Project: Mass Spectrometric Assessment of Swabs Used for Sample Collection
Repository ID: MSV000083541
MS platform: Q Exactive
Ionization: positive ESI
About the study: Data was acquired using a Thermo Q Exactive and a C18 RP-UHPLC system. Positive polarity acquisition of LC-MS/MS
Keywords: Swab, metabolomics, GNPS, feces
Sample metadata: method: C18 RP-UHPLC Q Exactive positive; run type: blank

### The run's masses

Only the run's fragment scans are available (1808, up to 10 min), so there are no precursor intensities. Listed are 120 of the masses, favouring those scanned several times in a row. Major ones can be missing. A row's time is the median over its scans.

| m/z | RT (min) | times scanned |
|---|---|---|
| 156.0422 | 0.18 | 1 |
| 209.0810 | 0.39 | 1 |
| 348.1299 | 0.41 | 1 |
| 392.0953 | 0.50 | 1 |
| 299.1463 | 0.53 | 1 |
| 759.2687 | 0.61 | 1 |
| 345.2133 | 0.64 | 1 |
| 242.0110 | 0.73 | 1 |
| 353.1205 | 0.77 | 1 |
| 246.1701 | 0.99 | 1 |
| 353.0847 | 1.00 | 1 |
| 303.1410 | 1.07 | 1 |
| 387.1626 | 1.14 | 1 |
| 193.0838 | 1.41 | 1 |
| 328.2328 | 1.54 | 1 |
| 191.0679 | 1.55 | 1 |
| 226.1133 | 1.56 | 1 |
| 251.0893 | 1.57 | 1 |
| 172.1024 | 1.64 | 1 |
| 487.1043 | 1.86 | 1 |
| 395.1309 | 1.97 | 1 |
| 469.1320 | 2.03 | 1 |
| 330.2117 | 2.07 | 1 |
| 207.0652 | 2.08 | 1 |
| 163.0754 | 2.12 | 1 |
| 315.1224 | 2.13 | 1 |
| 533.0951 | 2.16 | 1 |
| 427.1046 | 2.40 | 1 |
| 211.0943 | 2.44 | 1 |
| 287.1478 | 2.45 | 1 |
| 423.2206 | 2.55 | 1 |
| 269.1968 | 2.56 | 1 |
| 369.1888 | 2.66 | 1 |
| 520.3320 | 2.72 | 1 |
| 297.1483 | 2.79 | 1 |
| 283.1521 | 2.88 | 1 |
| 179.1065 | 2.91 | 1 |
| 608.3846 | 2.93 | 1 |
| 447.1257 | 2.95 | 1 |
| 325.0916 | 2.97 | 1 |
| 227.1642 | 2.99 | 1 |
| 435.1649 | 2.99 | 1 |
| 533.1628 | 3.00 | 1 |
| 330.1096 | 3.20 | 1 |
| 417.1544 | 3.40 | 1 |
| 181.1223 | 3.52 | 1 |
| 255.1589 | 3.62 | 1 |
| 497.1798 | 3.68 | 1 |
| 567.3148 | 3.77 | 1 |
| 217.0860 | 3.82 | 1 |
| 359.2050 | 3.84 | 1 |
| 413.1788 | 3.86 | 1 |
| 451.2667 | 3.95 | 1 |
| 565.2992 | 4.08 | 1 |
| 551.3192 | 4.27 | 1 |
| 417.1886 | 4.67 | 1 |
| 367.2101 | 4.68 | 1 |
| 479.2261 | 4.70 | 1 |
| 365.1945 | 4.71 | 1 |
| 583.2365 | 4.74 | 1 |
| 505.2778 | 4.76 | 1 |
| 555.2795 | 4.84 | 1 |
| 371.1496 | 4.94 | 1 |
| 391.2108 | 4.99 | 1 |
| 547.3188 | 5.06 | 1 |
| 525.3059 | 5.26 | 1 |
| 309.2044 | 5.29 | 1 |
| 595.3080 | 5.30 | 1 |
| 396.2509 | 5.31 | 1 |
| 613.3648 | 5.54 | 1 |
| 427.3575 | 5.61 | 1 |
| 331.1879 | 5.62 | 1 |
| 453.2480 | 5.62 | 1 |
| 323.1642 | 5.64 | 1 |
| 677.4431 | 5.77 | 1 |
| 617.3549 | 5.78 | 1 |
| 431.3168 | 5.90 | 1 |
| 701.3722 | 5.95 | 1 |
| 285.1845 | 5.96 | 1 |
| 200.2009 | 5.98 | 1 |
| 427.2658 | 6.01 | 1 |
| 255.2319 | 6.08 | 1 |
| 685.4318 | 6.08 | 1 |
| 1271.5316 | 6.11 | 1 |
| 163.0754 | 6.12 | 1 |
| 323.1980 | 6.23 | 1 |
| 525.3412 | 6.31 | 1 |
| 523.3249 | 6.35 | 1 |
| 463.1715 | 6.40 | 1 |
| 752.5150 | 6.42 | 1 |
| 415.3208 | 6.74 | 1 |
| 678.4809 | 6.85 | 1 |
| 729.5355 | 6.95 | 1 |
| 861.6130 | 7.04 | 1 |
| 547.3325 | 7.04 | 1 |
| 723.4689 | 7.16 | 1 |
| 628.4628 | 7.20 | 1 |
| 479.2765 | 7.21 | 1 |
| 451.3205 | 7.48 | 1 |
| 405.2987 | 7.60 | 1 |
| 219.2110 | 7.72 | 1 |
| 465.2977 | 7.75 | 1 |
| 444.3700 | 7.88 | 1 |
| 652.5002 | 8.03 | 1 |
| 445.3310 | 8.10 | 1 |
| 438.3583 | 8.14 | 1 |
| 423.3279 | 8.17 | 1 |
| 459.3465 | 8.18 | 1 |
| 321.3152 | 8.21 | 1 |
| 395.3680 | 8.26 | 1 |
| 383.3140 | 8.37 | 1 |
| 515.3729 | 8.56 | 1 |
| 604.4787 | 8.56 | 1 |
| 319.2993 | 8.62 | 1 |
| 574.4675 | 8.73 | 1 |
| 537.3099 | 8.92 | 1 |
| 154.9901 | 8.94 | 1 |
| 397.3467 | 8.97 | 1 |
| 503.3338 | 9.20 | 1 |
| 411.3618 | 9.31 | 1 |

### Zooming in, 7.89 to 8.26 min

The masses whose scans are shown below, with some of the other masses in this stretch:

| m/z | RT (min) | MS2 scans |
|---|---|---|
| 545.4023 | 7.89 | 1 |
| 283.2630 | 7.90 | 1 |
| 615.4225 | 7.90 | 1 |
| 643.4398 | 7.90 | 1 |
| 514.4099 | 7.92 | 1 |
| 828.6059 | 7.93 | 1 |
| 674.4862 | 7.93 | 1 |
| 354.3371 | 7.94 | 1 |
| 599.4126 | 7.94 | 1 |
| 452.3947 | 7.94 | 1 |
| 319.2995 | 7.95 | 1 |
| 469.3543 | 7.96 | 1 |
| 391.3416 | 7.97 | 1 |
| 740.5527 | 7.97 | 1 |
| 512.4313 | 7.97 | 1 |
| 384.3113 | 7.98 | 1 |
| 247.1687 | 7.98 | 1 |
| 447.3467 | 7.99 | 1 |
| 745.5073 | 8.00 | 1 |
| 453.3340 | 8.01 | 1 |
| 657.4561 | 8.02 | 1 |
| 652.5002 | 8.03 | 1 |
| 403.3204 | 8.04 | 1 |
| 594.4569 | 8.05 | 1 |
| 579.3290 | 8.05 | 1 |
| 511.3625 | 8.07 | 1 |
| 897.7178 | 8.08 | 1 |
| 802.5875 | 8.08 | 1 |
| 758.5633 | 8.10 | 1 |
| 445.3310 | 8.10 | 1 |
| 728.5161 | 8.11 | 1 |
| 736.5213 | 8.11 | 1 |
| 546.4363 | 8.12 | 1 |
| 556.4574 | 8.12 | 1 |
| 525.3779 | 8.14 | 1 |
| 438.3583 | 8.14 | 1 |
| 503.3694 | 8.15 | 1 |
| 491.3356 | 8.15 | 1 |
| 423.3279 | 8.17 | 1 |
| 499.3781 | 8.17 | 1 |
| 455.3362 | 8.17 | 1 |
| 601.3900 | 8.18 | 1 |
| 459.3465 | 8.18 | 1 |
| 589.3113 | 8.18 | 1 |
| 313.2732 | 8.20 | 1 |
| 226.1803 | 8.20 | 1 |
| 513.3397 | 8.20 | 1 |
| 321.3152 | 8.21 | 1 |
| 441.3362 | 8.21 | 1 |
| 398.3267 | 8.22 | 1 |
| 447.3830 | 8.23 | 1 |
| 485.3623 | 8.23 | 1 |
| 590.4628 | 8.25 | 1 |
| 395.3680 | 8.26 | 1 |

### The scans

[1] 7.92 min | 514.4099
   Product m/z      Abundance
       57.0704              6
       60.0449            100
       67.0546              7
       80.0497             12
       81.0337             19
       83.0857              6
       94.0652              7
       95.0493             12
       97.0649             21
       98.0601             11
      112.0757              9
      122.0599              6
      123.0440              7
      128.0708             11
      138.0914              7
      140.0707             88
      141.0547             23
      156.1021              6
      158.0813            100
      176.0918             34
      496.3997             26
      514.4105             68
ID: Peaks explained: 496.3997 C29H54NO5+, 176.0918 C7H14NO4+, 158.0813 C7H12NO3+, 141.0547 C7H9O3+, 140.0707 C7H10NO2+, 60.0449 C2H6NO+. Tentative composition C29H56NO6+.

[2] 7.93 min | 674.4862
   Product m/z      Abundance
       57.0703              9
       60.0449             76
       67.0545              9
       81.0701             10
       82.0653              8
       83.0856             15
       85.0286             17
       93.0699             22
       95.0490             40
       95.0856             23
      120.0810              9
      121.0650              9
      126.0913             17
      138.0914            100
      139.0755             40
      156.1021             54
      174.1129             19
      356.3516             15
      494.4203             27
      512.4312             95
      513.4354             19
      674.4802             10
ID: Fragments with one fitting formula: 156.1021 C8H14NO2+, 138.0914 C8H12NO+, 95.0856 C7H11+, 95.0490 C6H7O+, 60.0449 C2H6NO+.

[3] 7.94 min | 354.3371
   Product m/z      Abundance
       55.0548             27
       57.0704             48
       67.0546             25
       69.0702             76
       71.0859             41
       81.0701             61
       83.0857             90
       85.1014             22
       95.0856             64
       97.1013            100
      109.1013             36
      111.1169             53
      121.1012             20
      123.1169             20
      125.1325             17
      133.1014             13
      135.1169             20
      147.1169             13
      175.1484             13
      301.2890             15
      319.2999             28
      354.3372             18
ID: Peaks explained: 97.1013 C7H13+, 83.0857 C6H11+. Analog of FA 22:1 amide; mass difference +15.9949, +O. 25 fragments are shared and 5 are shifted. Ion C22H44NO2+, neutral C22H43NO2. Probably an extra oxygen (hydroxylated or oxidized form); the site is not known. The link is tentative.

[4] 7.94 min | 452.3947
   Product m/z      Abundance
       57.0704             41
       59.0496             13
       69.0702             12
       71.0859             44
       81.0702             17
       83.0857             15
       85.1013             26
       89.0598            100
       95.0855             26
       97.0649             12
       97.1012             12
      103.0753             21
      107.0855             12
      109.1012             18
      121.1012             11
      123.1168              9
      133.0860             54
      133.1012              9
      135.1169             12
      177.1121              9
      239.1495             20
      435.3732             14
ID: Assigned ions: 85.1013 C6H13+, 71.0859 C5H11+, 57.0704 C4H9+. Likely formula C24H50O6 ([M+NH4]+, ion C24H54NO6+). Likely class: Organooxygen compounds.
Chance of each structure for C24H50O6 [M+NH4]+: 0.54 CCCCCCCCCCCCCCOCCOCCOCCOCCOCCO; 0.46 none of these

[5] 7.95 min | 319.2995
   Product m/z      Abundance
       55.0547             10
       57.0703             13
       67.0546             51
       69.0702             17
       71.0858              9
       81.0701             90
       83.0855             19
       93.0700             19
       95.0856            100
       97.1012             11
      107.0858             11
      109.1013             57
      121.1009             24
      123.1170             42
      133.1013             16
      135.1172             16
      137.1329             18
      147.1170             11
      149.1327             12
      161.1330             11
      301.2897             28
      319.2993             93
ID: Fragment formulas: 109.1013 C8H13+, 95.0856 C7H11+, 81.0701 C6H9+, 67.0546 C5H7+. Composition C22H39O+; not identified further. Likely class: Fatty Acyls.

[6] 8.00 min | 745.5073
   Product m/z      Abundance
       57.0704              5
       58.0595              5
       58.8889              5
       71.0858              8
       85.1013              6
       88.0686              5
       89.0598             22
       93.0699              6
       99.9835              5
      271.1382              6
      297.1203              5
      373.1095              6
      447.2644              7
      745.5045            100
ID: Fragments with one fitting formula: 93.0699 C7H9+, 89.0598 C4H9O2+, 85.1013 C6H13+, 71.0858 C5H11+, 57.0704 C4H9+. Commonly read as 89.0598 (polyethylene glycol unit), though other structures fit.

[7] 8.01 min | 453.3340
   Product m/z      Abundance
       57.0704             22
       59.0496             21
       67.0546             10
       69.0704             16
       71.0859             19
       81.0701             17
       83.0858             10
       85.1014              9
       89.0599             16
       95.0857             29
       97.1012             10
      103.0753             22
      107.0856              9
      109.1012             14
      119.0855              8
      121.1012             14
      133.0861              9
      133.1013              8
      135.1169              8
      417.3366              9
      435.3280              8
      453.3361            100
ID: Tentative composition C30H45O3+. This scan alone may not settle the call.

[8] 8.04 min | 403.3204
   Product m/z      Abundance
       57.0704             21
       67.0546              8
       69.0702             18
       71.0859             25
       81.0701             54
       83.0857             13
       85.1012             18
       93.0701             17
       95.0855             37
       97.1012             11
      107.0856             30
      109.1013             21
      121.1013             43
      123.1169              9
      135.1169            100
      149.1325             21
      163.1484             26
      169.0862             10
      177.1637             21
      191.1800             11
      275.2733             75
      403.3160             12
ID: Assigned ions: 275.2733 C20H35+, 135.1169 C10H15+, 81.0701 C6H9+. Composition C26H43O3+; not identified further.

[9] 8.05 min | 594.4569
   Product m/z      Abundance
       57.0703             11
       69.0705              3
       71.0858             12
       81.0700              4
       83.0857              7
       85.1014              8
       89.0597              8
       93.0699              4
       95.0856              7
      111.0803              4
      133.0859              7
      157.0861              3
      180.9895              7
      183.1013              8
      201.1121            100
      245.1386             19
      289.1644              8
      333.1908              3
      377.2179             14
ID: Peaks explained: 289.1644 C14H25O6+, 245.1386 C12H21O5+, 201.1121 C10H17O4+, 183.1013 C10H15O3+, 71.0858 C5H11+, 57.0703 C4H9+. Tentative composition C31H64NO9+.
Chance of each structure for C31H60O9 [M+NH4]+: 0.10 CCCCCCCCCCCCCOCCOCCOCCOCCOCCOC(=O)CCCCCCC(=O)O (in silico); 0.90 none of these

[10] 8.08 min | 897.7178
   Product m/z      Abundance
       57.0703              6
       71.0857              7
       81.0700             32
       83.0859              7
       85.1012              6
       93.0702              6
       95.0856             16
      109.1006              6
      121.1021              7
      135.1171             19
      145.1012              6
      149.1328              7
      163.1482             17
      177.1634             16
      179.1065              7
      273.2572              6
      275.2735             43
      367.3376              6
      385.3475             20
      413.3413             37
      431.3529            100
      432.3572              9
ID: Peaks explained: 431.3529 C28H47O3+, 413.3413 C28H45O2+, 275.2735 C20H35+. Tentative composition C56H97O8+.

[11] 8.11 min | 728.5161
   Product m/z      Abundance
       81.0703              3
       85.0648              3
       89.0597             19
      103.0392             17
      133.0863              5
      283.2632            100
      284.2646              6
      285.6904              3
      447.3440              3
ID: Assigned product ions: 283.2632 C18H35O2+, 133.0863 C6H13O3+, 103.0392 C4H7O3+, 89.0597 C4H9O2+. Tentatively CCCCCCCCCCCCCCCC(=O)OCCOCCOCCOCCOCCOCCOCCOCCOCCOCC(=O)O or a related isomer (C36H70O13, [M+NH4]+). Likely class: Carboxylic acids and derivatives.

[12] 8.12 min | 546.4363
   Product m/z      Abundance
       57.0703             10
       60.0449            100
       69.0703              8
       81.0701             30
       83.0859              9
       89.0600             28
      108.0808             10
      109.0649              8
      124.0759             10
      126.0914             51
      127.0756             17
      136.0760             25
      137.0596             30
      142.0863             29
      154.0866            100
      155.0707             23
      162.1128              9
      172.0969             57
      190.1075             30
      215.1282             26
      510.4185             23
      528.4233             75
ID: Tentative composition C30H60NO7+. Another ion of the same compound would help confirm this.

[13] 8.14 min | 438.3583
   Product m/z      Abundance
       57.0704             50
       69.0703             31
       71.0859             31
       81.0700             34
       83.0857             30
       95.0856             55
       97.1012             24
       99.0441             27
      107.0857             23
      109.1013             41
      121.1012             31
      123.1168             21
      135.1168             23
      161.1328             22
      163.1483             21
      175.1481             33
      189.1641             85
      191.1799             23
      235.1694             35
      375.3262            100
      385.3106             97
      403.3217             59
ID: Assigned product ions: 403.3217 C26H43O3+, 385.3106 C26H41O2+, 375.3262 C25H43O2+, 189.1641 C14H21+. Likely formula C26H44O4 ([M+NH4]+, ion C26H48NO4+).

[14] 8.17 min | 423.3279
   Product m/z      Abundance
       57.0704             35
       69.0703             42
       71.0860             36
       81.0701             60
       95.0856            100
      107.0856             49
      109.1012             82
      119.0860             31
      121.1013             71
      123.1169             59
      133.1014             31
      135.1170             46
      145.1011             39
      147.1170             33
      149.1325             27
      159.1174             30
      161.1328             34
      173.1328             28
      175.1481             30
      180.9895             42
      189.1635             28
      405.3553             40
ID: Composition C29H43O2+; not identified further. Likely class: Prenol lipids.

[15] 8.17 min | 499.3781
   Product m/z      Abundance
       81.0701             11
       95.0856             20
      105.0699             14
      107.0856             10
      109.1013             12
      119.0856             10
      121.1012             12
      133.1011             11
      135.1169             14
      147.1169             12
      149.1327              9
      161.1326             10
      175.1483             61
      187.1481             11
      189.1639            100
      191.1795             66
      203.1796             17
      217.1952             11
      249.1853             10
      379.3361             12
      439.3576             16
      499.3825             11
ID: Assigned ions: 191.1795 C14H23+, 189.1639 C14H21+, 175.1483 C13H19+, 95.0856 C7H11+. Composition C32H51O4+; not identified further. Likely class: Prenol lipids.

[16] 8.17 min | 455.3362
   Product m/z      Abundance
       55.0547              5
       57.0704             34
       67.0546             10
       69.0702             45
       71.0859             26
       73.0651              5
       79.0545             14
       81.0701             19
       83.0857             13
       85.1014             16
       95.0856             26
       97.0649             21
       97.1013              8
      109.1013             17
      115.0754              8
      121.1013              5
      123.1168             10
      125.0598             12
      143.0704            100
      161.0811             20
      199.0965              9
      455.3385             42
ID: Fragment formulas: 143.0704 C7H11O3+, 97.0649 C6H9O+, 95.0856 C7H11+, 71.0859 C5H11+, 69.0702 C5H9+, 57.0704 C4H9+. Formula C26H46O6 ([M+H]+), rings plus double bonds: 4. No structure assigned.

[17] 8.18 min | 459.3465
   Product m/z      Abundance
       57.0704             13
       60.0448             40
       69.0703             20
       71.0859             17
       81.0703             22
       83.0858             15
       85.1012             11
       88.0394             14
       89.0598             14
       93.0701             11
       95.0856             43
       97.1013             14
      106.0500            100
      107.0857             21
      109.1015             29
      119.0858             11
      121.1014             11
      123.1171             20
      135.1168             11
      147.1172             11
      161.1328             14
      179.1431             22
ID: Composition C29H47O4+; not identified further. This scan alone may not settle the call.

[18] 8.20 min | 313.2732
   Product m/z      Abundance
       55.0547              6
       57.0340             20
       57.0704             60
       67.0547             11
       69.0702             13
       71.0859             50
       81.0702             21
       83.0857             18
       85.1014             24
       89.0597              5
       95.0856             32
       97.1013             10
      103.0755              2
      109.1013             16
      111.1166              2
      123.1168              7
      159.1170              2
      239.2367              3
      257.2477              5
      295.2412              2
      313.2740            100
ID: Fragment formulas: 71.0859 C5H11+, 57.0704 C4H9+. Composition C19H37O3+; not identified further. Likely class: Glycerolipids.

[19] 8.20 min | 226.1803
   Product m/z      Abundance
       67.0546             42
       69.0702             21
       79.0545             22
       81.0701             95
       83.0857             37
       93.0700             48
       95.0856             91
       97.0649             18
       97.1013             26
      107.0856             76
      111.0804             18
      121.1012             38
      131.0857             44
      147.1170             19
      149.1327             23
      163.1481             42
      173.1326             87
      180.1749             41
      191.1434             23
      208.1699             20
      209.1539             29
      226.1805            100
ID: Peaks explained: 173.1326 C13H17+, 107.0856 C8H11+, 95.0856 C7H11+, 81.0701 C6H9+. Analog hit: Brassylic acid | O=C(O)CCCCCCCCCCCC(=O)O | [M+H-H2O]+ | delta -0.9840 | +HN -O. (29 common, 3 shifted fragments) Ion formula C13H24NO2+. Reads as O replaced by NH (such as acid to amide). The link is tentative.

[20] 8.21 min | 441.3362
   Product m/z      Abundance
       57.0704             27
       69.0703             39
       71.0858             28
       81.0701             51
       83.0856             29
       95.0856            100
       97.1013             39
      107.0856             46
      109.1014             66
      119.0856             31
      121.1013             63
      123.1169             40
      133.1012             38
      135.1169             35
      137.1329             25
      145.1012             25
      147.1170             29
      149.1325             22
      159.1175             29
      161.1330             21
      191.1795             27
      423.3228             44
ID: Assigned product ions: 109.1014 C8H13+, 95.0856 C7H11+, 81.0701 C6H9+. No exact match. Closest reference: enoxolone, CC1(C(=O)O)CCC2(C)CCC3(C)C(=CC(=O)C4C5(C)CCC(O)C(C)(C)C5CCC43C)C2C1 ([M+H-H2O]+ 453.3363), shifted by -12.0000 (-C). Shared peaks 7, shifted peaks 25. That gives C29H45O3+. The link is tentative.

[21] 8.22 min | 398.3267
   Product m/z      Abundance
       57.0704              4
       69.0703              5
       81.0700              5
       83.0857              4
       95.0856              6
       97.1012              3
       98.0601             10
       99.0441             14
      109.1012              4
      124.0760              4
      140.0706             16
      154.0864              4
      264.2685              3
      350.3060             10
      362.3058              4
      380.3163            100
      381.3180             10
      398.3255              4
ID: Assigned ions: 380.3163 C23H42NO3+, 140.0706 C7H10NO2+. Composition C23H44NO4+; not identified further.

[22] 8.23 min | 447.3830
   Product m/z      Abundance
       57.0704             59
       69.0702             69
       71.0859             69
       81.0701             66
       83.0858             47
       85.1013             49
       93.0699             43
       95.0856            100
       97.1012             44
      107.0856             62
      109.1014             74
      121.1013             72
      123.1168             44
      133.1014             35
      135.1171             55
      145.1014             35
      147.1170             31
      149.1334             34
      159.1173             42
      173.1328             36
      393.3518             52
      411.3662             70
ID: Assigned product ions: 109.1014 C8H13+, 107.0856 C8H11+, 95.0856 C7H11+, 81.0701 C6H9+, 71.0859 C5H11+, 69.0702 C5H9+. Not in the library, but it fragments like cholestan-6-oxo-3,5-diol (LMST01010126) (CC(C)CCCC(C)C1CCC2C3CC(=O)C4(O)CC(O)CCC4(C)C3CCC12C) offset by +28.0313 = +C2H4. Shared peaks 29, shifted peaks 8. Likely C29H50O3, observed as [M+H]+. Treat the relationship as a lead only.

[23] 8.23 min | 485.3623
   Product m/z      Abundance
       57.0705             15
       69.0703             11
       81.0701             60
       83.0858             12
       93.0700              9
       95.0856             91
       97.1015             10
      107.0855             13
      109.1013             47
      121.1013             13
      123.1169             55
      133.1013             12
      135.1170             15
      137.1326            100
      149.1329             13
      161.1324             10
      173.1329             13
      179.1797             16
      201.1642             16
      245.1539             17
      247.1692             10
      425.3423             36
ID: Assigned ions: 245.1539 C16H21O2+, 137.1326 C10H17+, 123.1169 C9H15+, 109.1013 C8H13+, 95.0856 C7H11+, 81.0701 C6H9+. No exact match. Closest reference: Betulinic Acid, C=C(C)C1CCC2(C(=O)O)CCC3(C)C(CCC4C5(C)CCC(O)C(C)(C)C5CCC43C)C12 ([M+H-H2O]+ 439.3571), shifted by +46.0055 (+CH2O2). (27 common, 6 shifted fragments) That gives C31H49O4+. The formula is firmer than the structure.

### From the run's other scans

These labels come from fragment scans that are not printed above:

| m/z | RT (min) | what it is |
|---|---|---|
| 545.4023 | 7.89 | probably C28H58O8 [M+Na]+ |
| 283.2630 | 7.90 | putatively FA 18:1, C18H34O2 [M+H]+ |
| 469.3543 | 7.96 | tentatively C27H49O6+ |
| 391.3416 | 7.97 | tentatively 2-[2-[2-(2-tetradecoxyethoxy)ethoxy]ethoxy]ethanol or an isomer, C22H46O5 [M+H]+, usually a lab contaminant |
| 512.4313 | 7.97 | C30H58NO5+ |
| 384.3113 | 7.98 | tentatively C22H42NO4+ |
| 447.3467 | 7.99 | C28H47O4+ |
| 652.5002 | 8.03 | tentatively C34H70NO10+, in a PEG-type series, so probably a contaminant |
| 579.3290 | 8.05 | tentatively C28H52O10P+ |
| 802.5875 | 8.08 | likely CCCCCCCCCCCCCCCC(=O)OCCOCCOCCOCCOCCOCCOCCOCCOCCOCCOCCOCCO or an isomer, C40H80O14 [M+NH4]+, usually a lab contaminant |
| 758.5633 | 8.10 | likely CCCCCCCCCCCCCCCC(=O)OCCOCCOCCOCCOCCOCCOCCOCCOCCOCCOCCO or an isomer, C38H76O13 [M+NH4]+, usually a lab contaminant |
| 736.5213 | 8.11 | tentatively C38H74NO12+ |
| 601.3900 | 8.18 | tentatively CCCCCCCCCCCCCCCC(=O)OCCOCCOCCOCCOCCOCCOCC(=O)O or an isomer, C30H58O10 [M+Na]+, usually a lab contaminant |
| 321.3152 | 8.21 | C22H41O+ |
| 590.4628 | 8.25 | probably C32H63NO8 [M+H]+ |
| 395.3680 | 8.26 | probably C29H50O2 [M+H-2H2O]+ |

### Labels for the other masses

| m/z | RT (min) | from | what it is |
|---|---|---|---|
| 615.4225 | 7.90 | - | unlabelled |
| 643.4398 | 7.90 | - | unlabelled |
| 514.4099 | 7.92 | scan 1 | tentatively C29H56NO6+ |
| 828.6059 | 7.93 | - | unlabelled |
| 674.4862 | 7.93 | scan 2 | unlabelled |
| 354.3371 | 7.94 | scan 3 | C22H44NO2+ |
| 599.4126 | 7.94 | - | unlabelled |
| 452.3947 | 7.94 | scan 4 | probably C24H50O6 [M+NH4]+ |
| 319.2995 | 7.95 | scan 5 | C22H39O+ |
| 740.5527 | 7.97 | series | likely an ethoxylated polymer, in a series 44.026 Da apart in neutral mass |
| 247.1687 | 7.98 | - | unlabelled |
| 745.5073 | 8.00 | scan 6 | unlabelled |
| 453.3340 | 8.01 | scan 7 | tentatively C30H45O3+ |
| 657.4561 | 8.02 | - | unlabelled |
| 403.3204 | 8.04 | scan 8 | C26H43O3+ |
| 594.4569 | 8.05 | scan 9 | tentatively C31H64NO9+ |
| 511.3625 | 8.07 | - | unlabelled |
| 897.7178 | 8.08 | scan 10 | tentatively C56H97O8+ |
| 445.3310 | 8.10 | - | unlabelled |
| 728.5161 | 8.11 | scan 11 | tentatively CCCCCCCCCCCCCCCC(=O)OCCOCCOCCOCCOCCOCCOCCOCCOCCOCC(=O)O or an isomer, C36H70O13 [M+NH4]+, usually a lab contaminant |
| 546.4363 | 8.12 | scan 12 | tentatively C30H60NO7+ |
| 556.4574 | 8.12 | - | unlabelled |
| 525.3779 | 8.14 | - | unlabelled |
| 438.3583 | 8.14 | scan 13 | probably C26H44O4 [M+NH4]+ |
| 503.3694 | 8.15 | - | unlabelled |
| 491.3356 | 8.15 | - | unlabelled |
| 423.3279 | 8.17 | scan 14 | C29H43O2+ |
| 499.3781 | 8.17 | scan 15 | C32H51O4+ |
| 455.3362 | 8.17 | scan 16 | probably C26H46O6 [M+H]+ |
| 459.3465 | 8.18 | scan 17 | probably C29H47O4+ |
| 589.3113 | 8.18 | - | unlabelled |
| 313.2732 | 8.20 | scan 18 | C19H37O3+ |
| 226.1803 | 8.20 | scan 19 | C13H24NO2+ |
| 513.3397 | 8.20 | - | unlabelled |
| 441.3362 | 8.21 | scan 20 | C29H45O3+ |
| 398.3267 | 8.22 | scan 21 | C23H44NO4+ |
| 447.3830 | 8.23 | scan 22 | probably C29H50O3 [M+H]+ |
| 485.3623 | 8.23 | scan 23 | C31H49O4+ |